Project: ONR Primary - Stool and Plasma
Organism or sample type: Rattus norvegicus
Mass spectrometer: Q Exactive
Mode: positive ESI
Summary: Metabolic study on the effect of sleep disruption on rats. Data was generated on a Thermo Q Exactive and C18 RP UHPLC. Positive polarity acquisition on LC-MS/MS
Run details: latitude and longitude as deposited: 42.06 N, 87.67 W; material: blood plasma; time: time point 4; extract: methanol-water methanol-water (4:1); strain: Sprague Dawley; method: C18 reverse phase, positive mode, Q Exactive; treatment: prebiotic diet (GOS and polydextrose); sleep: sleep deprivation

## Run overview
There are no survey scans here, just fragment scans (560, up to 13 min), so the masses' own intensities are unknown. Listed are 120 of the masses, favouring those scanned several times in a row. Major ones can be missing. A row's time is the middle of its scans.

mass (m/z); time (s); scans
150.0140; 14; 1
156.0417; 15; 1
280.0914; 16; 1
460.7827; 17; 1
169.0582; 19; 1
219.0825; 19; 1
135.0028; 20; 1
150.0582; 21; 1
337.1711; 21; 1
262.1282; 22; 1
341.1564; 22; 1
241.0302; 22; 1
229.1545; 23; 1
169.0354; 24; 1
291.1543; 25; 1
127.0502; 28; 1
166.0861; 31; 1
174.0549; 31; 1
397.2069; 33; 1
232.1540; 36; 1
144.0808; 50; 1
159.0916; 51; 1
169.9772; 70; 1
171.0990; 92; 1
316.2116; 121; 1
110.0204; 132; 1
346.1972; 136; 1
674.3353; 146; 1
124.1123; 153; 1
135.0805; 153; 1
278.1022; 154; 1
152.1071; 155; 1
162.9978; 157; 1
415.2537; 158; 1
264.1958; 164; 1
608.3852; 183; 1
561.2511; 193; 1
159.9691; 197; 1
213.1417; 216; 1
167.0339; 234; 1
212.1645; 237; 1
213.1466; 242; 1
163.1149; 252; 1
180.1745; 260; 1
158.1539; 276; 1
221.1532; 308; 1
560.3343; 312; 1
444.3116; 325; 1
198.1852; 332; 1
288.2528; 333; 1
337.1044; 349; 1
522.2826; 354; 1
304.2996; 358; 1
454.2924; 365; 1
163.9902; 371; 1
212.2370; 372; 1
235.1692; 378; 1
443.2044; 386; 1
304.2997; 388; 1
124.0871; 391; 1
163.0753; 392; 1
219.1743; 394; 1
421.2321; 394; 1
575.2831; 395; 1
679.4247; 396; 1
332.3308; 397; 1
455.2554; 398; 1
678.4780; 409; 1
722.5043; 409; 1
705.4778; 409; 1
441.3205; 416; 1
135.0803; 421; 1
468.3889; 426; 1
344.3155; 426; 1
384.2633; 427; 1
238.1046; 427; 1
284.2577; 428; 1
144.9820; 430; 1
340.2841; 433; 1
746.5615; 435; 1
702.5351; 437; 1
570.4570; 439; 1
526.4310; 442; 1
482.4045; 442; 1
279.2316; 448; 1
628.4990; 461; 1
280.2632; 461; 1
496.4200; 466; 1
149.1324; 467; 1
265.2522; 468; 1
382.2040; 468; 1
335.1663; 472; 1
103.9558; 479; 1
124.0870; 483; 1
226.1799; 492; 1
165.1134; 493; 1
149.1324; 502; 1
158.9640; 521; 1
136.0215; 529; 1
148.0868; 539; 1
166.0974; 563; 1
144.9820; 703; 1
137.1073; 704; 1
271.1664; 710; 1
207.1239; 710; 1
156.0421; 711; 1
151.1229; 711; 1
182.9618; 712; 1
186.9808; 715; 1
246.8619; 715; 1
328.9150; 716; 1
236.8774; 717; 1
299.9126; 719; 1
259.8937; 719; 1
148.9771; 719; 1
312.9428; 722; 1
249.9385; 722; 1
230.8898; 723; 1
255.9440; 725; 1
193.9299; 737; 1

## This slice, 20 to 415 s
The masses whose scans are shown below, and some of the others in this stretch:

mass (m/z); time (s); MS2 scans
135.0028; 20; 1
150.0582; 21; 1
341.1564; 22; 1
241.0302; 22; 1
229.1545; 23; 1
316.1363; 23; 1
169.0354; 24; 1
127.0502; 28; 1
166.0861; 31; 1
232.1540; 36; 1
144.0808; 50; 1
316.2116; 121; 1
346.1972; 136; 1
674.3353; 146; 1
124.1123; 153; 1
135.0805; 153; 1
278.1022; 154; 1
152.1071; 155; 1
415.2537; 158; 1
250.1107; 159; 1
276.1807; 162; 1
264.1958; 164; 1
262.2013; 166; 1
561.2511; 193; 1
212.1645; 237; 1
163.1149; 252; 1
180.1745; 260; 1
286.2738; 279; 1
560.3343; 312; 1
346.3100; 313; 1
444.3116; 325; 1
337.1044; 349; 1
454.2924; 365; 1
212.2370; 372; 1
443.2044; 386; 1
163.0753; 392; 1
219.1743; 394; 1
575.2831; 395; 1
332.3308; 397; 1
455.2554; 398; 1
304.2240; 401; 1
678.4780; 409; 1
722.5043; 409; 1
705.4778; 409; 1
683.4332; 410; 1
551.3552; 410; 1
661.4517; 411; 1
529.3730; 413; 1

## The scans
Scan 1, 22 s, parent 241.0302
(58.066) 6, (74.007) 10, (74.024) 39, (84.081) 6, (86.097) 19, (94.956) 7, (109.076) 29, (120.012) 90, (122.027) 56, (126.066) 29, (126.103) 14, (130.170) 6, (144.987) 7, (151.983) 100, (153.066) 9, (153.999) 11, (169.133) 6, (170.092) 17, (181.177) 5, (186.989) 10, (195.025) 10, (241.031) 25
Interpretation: Tentative: Cystine (C6H12N2O4S2, [M+H]+), NC(CSSCC(N)C(=O)O)C(=O)O, or a close isomer. Belongs to Organic acids and derivatives > Carboxylic acids and derivatives.
Peak formulas, by exact mass:
- m/z 241.031 C6H13N2O4S2+ (precursor)
- m/z 195.025 C5H11N2O2S2+ loss of CH2O2
- m/z 153.999 C3H8NO2S2+ loss of C3H5NO2
- m/z 151.983 C3H6NO2S2+ loss of C3H7NO2
- m/z 122.027 C3H8NO2S+
- m/z 120.012 C3H6NO2S+
- m/z 74.024 C2H4NO2+
- m/z 74.007 C2H4NS+

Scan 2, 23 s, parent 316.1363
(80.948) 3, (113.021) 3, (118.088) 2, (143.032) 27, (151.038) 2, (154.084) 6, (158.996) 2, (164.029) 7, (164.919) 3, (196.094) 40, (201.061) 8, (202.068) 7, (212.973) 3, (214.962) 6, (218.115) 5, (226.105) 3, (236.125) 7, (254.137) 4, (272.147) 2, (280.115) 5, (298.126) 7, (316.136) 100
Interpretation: Likely formula C12H23NO7 ([M+Na]+, ion C12H23NNaO7+). Confidence 0.98. Class: Carboxylic acids and derivatives.
Peak formulas, by exact mass:
- m/z 316.136 C12H23NNaO7+ (precursor)
- m/z 272.147 C11H23NNaO5+ loss of CO2
- m/z 254.137 C11H21NNaO4+ loss of CH2O3
- m/z 226.105 C9H17NNaO4+ loss of C3H6O3
- m/z 202.068 C6H13NNaO5+
- m/z 196.094 C8H15NNaO3+
- m/z 154.084 C6H13NNaO2+
- m/z 143.032 C4H8NaO4+
- m/z 113.021 C3H6NaO3+
Candidates for C12H23NO7 [M+Na]+, with the chance of each:
- CC(C)CC(NC(C=O)C(O)C(O)C(O)CO)C(=O)O, p=9%
- CCC(C)C(NC(C=O)C(O)C(O)C(O)CO)C(=O)O (in silico), p=8%
- something else, p=83%

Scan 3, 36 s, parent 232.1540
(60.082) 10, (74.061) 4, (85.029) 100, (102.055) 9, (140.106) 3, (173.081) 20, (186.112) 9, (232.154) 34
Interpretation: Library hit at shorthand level: CAR 4:0 | C11H22NO4 | [M]+. Belongs to acylcarnitine.
Peak formulas, by exact mass:
- m/z 232.154 C11H22NO4+ (precursor)
- m/z 173.081 C8H13O4+ loss of C3H9N
- m/z 85.029 C4H5O2+
- m/z 60.082 C3H10N+

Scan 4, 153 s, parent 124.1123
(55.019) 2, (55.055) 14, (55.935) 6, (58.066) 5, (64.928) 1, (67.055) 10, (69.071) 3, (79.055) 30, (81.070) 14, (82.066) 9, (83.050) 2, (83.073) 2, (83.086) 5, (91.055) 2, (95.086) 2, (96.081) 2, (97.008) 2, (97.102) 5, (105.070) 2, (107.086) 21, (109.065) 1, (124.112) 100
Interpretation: Ion formula C8H14N+; adduct and structure open. Confidence 0.95.
Peak formulas, by exact mass:
- m/z 124.112 C8H14N+ (precursor)
- m/z 107.086 C8H11+ loss of NH3
- m/z 97.102 C7H13+ loss of HCN
- m/z 96.081 C6H10N+ loss of C2H4
- m/z 95.086 C7H11+ loss of CH3N
- m/z 83.086 C6H11+ loss of C2H3N
- m/z 82.066 C5H8N+ loss of C3H6
- m/z 81.070 C6H9+ loss of C2H5N
- m/z 79.055 C6H7+ loss of C2H7N
- m/z 69.071 C5H9+ loss of C3H5N
- m/z 67.055 C5H7+ loss of C3H7N
- m/z 58.066 C3H8N+ loss of C5H6
- m/z 55.055 C4H7+ loss of C4H7N

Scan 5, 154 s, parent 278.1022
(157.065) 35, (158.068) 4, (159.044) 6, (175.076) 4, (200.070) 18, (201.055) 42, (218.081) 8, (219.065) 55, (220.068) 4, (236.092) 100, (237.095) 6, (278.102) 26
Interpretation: Ion formula probably C14H16NO5+. Confidence 0.86.
Peak formulas, by exact mass:
- m/z 278.102 C14H16NO5+ (precursor)
- m/z 236.092 C12H14NO4+ loss of C2H2O
- m/z 219.065 C12H11O4+ loss of C2H5NO
- m/z 218.081 C12H12NO3+ loss of C2H4O2
- m/z 201.055 C12H9O3+ loss of C2H7NO2
- m/z 200.070 C12H10NO2+ loss of C2H6O3
- m/z 159.044 C10H7O2+
- m/z 157.065 C11H9O+

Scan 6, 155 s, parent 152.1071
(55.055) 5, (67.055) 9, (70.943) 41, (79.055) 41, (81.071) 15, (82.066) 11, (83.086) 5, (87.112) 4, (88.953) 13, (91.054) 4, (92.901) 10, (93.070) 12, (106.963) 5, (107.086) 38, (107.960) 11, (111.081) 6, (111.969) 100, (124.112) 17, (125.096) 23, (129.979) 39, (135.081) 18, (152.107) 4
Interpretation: Ion formula C9H14NO+; adduct and structure open. This ion alone may not settle the call. Much of the strong signal is not assigned to this ion.

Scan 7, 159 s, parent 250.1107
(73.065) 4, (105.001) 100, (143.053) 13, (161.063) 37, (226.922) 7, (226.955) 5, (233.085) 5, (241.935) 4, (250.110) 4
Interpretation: Ion formula C10H20NO4S+; adduct and structure open. Confidence 1.00. Class: Carboxylic acids and derivatives.
Peak formulas, by exact mass:
- m/z 250.110 C10H20NO4S+ (precursor)
- m/z 233.085 C10H17O4S+ loss of NH3
- m/z 161.063 C7H13O2S+ loss of C3H7NO2
- m/z 143.053 C7H11OS+
- m/z 105.001 C3H5O2S+

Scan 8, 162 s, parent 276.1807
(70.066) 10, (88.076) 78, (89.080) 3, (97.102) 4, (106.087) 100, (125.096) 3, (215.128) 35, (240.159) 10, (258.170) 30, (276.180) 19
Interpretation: Likely formula C13H25NO5 ([M+H]+, ion C13H26NO5+). Confidence 1.00.
Peak formulas, by exact mass:
- m/z 276.180 C13H26NO5+ (precursor)
- m/z 258.170 C13H24NO4+ loss of H2O
- m/z 215.128 C11H19O4+ loss of C2H7NO
- m/z 106.087 C4H12NO2+
- m/z 97.102 C7H13+
- m/z 88.076 C4H10NO+
- m/z 70.066 C4H8N+
Candidates for C13H25NO5 [M+H]+, with the chance of each:
- O=C(O)CCCCCCCC(=O)OCCNCCO (in silico), p=19%
- O=C(O)CCCCCCCC(=O)N(CCO)CCO (in silico), p=5%
- something else, p=76%

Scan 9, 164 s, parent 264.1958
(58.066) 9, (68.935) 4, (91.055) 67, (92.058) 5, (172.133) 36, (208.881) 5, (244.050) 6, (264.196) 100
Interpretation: Likely formula C16H26NO2 ([M]+, ion C16H26NO2+). Confidence 0.90. Class: Benzene and substituted derivatives.
Peak formulas, by exact mass:
- m/z 264.196 C16H26NO2+ (precursor)
- m/z 172.133 C9H18NO2+ loss of C7H8
- m/z 91.055 C7H7+
- m/z 58.066 C3H8N+
Candidates for C16H26NO2 [M]+, with the chance of each:
- C[N+](C)(CCCCCCC(=O)O)Cc1ccccc1 (in silico), p=18%
- something else, p=82%

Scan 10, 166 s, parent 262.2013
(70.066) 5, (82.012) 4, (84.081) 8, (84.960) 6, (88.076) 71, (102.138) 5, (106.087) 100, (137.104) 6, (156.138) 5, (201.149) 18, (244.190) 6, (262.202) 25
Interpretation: Likely formula C13H27NO4 ([M+H]+, ion C13H28NO4+). Confidence 0.88. Class: Fatty Acyls.
Peak formulas, by exact mass:
- m/z 262.202 C13H28NO4+ (precursor)
- m/z 244.190 C13H26NO3+ loss of H2O
- m/z 201.149 C11H21O3+ loss of C2H7NO
- m/z 106.087 C4H12NO2+
- m/z 88.076 C4H10NO+
- m/z 84.081 C5H10N+
- m/z 70.066 C4H8N+
Candidates for C13H27NO4 [M+H]+, with the chance of each:
- O=C(CCCCCCCCO)N(CCO)CCO (in silico), p=13%
- something else, p=87%

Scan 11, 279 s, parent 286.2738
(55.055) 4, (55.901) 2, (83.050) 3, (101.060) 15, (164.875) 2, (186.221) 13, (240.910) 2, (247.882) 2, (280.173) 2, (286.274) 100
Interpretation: Likely formula C17H36NO2 ([M]+, ion C17H36NO2+). Confidence 0.83. Class: Fatty Acyls.
Peak formulas, by exact mass:
- m/z 286.274 C17H36NO2+ (precursor)
- m/z 186.221 C12H28N+
- m/z 101.060 C5H9O2+
- m/z 83.050 C5H7O+
- m/z 55.055 C4H7+
Candidates for C17H36NO2 [M]+, with the chance of each:
- CCCCCCCCCC[N+](C)(C)CCCCC(=O)O (in silico), p=19%
- something else, p=81%

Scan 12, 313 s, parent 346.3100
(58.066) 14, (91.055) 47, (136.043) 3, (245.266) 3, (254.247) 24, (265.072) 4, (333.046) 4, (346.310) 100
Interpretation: Tentatively CC(=O)CCCCCCCCCCCC[N+](C)(C)Cc1ccccc1 or a related isomer (C23H40NO, [M]+). Confidence 0.62. Class: Benzene and substituted derivatives.
Peak formulas, by exact mass:
- m/z 346.310 C23H40NO+ (precursor)
- m/z 91.055 C7H7+
- m/z 58.066 C3H8N+

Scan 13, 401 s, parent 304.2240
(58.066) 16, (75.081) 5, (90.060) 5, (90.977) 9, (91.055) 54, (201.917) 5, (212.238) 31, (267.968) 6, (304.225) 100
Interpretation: Small ions: 91.055 C7H7+, 75.081 C4H11O+.

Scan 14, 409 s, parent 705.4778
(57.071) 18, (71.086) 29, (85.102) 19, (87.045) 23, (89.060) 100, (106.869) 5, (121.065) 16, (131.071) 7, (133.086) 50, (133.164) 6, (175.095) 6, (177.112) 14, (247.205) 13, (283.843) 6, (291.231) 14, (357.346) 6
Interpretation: Tentatively CCCCCCCCCc1ccc(OCCOCCOCCOCCOCCOCCOCCOCCOCCOCCOCCO)cc1 or a related isomer (C37H68O12, [M+H]+). Confidence 0.52. Class: Phenol ethers.
Peak formulas, by exact mass:
- m/z 177.112 C8H17O4+
- m/z 133.086 C6H13O3+
- m/z 131.071 C6H11O3+
- m/z 121.065 C8H9O+
- m/z 89.060 C4H9O2+
- m/z 87.045 C4H7O2+
- m/z 85.102 C6H13+
- m/z 71.086 C5H11+
- m/z 57.071 C4H9+
Candidates for C37H68O12 [M+H]+, with the chance of each:
- CCCCCCCCCc1ccc(OCCOCCOCCOCCOCCOCCOCCOCCOCCOCCOCCO)cc1, p=30%
- something else, p=70%

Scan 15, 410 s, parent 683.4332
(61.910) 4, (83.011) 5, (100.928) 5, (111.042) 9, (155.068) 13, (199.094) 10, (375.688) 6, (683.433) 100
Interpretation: Tentatively CCCCCCCCCc1ccc(OCCOCCOCCOCCOCCOCCOCCOCCOCCOCCO)cc1 or a related isomer (C35H64O11, [M+Na]+). Confidence 0.52. Class: Phenol ethers. This ion alone may not settle the call.
Peak formulas, by exact mass:
- m/z 683.433 C35H64NaO11+ (precursor)
- m/z 199.094 C8H16NaO4+
- m/z 155.068 C6H12NaO3+
- m/z 111.042 C4H8NaO2+
- m/z 83.011 C2H4NaO2+

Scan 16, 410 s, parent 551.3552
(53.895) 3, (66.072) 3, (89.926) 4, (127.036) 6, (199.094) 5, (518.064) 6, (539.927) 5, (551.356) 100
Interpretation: Ion formula C29H52NaO8+; adduct and structure open. This ion alone may not settle the call.

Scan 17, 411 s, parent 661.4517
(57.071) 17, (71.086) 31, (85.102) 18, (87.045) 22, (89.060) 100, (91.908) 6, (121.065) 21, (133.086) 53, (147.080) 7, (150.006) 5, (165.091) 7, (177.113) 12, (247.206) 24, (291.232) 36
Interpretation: Comes out with scan 15, and together they fit one molecule, C35H64O11, as [M+Na]+ there and [M+H]+ here. Tentatively CCCCCCCCCc1ccc(OCCOCCOCCOCCOCCOCCOCCOCCOCCOCCO)cc1 or a related isomer (C35H64O11, [M+H]+). Confidence 0.52. Class: Phenol ethers.
Peak formulas, by exact mass:
- m/z 291.232 C19H31O2+
- m/z 247.206 C17H27O+
- m/z 177.113 C8H17O4+
- m/z 165.091 C10H13O2+
- m/z 147.080 C10H11O+
- m/z 133.086 C6H13O3+
- m/z 121.065 C8H9O+
- m/z 89.060 C4H9O2+
- m/z 87.045 C4H7O2+
- m/z 85.102 C6H13+
- m/z 71.086 C5H11+
- m/z 57.071 C4H9+
Candidates for C35H64O11 [M+H]+, with the chance of each:
- CCCCCCCCCc1ccc(OCCOCCOCCOCCOCCOCCOCCOCCOCCOCCO)cc1, p=33%
- CC(C)CC(C)CC(C)c1ccc(OCCOCCOCCOCCOCCOCCOCCOCCOCCOCCO)cc1, p=8%
- CC(C)C(C)CC(C)(C)c1ccc(OCCOCCOCCOCCOCCOCCOCCOCCOCCOCCO)cc1, p=6%
- CCCCCCC(C)(C)c1ccc(OCCOCCOCCOCCOCCOCCOCCOCCOCCOCCO)cc1, p=4%
- CCCCCCCCCc1ccccc1OCCOCCOCCOCCOCCOCCOCCOCCOCCOCCO, p=3%
- something else, p=46%

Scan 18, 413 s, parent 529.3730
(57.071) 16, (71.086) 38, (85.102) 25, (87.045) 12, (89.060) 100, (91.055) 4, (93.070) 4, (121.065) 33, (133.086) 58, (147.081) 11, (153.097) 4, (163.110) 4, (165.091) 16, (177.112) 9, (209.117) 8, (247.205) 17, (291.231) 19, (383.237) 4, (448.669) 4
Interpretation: Tentatively CCCCCCCCCc1ccc(OCCOCCOCCOCCOCCOCCOCCO)cc1 or a related isomer (C29H52O8, [M+H]+). Confidence 0.53. Class: Phenol ethers.
Peak formulas, by exact mass:
- m/z 209.117 C12H17O3+
- m/z 165.091 C10H13O2+
- m/z 147.081 C10H11O+
- m/z 121.065 C8H9O+
- m/z 91.055 C7H7+
- m/z 87.045 C4H7O2+
- m/z 85.102 C6H13+
- m/z 71.086 C5H11+
- m/z 57.071 C4H9+
Candidates for C29H52O8 [M+H]+, with the chance of each:
- CCCCCCCCCc1ccc(OCCOCCOCCOCCOCCOCCOCCO)cc1, p=25%
- CCCCCCC(C)(C)c1ccc(OCCOCCOCCOCCOCCOCCOCCO)cc1, p=5%
- CCCCCCCCCc1ccccc1OCCOCCOCCOCCOCCOCCOCCO, p=3%
- something else, p=67%

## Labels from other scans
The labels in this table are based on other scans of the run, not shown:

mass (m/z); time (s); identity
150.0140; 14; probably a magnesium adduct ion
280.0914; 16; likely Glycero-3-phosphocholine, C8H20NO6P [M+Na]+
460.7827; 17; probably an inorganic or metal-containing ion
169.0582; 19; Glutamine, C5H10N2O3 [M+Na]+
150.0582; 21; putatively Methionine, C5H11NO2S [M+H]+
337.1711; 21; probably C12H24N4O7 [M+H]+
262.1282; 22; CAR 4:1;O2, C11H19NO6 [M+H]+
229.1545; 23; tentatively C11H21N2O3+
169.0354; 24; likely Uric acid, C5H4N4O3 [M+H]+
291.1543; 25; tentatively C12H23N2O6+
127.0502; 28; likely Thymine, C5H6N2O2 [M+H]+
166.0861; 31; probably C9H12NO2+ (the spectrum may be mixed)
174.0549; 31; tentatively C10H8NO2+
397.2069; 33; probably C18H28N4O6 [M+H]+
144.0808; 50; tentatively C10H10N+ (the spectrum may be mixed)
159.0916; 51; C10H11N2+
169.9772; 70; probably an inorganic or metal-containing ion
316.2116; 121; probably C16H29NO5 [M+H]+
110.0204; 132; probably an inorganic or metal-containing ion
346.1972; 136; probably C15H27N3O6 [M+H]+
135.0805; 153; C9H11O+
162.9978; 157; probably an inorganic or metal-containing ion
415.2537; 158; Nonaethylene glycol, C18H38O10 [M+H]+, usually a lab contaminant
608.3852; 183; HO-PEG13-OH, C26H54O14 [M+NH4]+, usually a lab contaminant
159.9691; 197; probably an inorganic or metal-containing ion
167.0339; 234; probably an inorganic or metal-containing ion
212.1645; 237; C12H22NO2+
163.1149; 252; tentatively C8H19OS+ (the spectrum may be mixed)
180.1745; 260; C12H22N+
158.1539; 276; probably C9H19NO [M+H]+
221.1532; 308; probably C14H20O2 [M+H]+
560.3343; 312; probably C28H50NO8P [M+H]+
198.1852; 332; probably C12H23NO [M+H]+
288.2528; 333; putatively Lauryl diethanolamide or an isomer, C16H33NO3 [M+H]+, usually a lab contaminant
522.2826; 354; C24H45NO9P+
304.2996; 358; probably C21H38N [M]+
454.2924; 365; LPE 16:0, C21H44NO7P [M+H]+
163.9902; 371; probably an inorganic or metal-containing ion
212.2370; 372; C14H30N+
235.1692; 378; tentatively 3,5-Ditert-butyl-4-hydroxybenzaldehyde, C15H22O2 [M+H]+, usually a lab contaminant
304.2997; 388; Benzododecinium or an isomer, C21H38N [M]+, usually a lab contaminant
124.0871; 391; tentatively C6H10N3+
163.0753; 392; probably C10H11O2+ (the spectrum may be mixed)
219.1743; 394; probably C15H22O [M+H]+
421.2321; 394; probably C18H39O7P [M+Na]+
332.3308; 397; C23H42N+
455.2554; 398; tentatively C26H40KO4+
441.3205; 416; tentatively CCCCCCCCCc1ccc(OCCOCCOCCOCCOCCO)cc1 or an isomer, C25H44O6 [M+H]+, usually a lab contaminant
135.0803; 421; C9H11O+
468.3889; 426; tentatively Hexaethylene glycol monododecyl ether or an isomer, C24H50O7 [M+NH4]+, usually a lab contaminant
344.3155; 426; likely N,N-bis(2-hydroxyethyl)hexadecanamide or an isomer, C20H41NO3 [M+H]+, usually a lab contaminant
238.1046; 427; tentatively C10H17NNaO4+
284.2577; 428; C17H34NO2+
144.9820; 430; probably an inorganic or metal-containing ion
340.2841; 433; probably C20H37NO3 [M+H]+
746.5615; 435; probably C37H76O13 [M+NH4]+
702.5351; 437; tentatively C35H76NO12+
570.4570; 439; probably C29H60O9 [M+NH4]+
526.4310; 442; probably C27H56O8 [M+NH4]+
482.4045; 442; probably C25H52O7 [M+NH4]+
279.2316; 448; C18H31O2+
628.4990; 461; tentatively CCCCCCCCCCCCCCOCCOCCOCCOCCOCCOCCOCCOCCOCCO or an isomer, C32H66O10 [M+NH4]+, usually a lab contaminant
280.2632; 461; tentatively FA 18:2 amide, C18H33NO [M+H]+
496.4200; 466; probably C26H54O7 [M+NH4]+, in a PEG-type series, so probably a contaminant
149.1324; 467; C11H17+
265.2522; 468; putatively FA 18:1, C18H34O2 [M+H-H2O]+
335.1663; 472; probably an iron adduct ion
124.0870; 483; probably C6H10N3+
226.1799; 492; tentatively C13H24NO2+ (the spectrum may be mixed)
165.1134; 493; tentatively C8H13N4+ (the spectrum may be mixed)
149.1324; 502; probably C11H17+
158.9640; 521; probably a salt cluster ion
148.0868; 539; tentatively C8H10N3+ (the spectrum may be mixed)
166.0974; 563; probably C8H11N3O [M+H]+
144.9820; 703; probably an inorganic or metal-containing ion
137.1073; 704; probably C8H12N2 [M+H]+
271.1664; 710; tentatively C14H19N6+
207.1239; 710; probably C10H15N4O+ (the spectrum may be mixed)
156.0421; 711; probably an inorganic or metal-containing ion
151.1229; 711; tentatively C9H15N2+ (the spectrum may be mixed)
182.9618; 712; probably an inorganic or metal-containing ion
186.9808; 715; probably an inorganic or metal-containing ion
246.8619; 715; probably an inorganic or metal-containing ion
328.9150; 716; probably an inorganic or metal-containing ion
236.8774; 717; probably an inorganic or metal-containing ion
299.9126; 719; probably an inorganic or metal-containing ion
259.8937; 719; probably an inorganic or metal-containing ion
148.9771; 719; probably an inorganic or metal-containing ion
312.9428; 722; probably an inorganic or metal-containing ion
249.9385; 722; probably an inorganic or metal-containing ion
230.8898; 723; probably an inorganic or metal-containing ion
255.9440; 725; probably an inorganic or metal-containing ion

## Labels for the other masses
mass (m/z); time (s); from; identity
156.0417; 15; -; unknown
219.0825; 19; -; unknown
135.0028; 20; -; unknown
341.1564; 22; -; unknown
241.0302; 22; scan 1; tentatively Cystine or an isomer, C6H12N2O4S2 [M+H]+
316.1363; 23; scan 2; probably C12H23NO7 [M+Na]+
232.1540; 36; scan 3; putatively CAR 4:0, C11H22NO4 [M]+
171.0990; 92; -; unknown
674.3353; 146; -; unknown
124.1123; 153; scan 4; C8H14N+
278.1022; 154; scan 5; tentatively C14H16NO5+
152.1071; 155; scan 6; probably C9H14NO+ (the spectrum may be mixed)
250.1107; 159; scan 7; C10H20NO4S+
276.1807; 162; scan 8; probably C13H25NO5 [M+H]+
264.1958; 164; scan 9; probably C16H26NO2 [M]+
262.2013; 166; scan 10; probably C13H27NO4 [M+H]+
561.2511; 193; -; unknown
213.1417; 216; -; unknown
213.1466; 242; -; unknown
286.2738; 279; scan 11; probably C17H36NO2 [M]+
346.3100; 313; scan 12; tentatively CC(=O)CCCCCCCCCCCC[N+](C)(C)Cc1ccccc1 or an isomer, C23H40NO [M]+, usually a lab contaminant
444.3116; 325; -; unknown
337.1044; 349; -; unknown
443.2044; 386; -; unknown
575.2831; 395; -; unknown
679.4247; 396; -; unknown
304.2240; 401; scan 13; unknown
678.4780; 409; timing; probably [M+NH4]+ of the molecule that gives 661.4517 (C35H64O11), usually a lab contaminant
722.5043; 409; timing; probably [M+NH4]+ of the molecule that gives 705.4778 (C37H68O12), usually a lab contaminant
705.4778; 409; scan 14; tentatively CCCCCCCCCc1ccc(OCCOCCOCCOCCOCCOCCOCCOCCOCCOCCOCCO)cc1 or an isomer, C37H68O12 [M+H]+, usually a lab contaminant
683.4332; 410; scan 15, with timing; probably [M+Na]+ of the molecule that gives 661.4517 (C35H64O11), usually a lab contaminant
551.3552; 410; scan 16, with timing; probably [M+Na]+ of the molecule that gives 529.3730 (tentatively CCCCCCCCCc1ccc(OCCOCCOCCOCCOCCOCCOCCO)cc1 or an isomer), usually a lab contaminant
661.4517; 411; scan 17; tentatively CCCCCCCCCc1ccc(OCCOCCOCCOCCOCCOCCOCCOCCOCCOCCO)cc1 or an isomer, C35H64O11 [M+H]+, usually a lab contaminant
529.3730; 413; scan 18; tentatively CCCCCCCCCc1ccc(OCCOCCOCCOCCOCCOCCOCCO)cc1 or an isomer, C29H52O8 [M+H]+, usually a lab contaminant
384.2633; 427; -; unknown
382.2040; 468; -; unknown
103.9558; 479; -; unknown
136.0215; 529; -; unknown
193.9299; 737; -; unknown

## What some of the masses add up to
- At 409 s, 2 masses probably come from one molecule, tentatively CCCCCCCCCc1ccc(OCCOCCOCCOCCOCCOCCOCCOCCOCCOCCOCCO)cc1 or an isomer (C37H68O12), usually a lab contaminant: 705.4778 [M+H]+ and 722.5043 [M+NH4]+.
- At 411 s, 3 masses probably come from one molecule, tentatively CCCCCCCCCc1ccc(OCCOCCOCCOCCOCCOCCOCCOCCOCCOCCO)cc1 or an isomer (C35H64O11), usually a lab contaminant: 661.4517 [M+H]+, 683.4332 [M+Na]+ and 678.4780 [M+NH4]+.
- At 413 s, 2 masses probably come from one molecule, tentatively CCCCCCCCCc1ccc(OCCOCCOCCOCCOCCOCCOCCO)cc1 or an isomer (C29H52O8), usually a lab contaminant: 529.3730 [M+H]+ and 551.3552 [M+Na]+.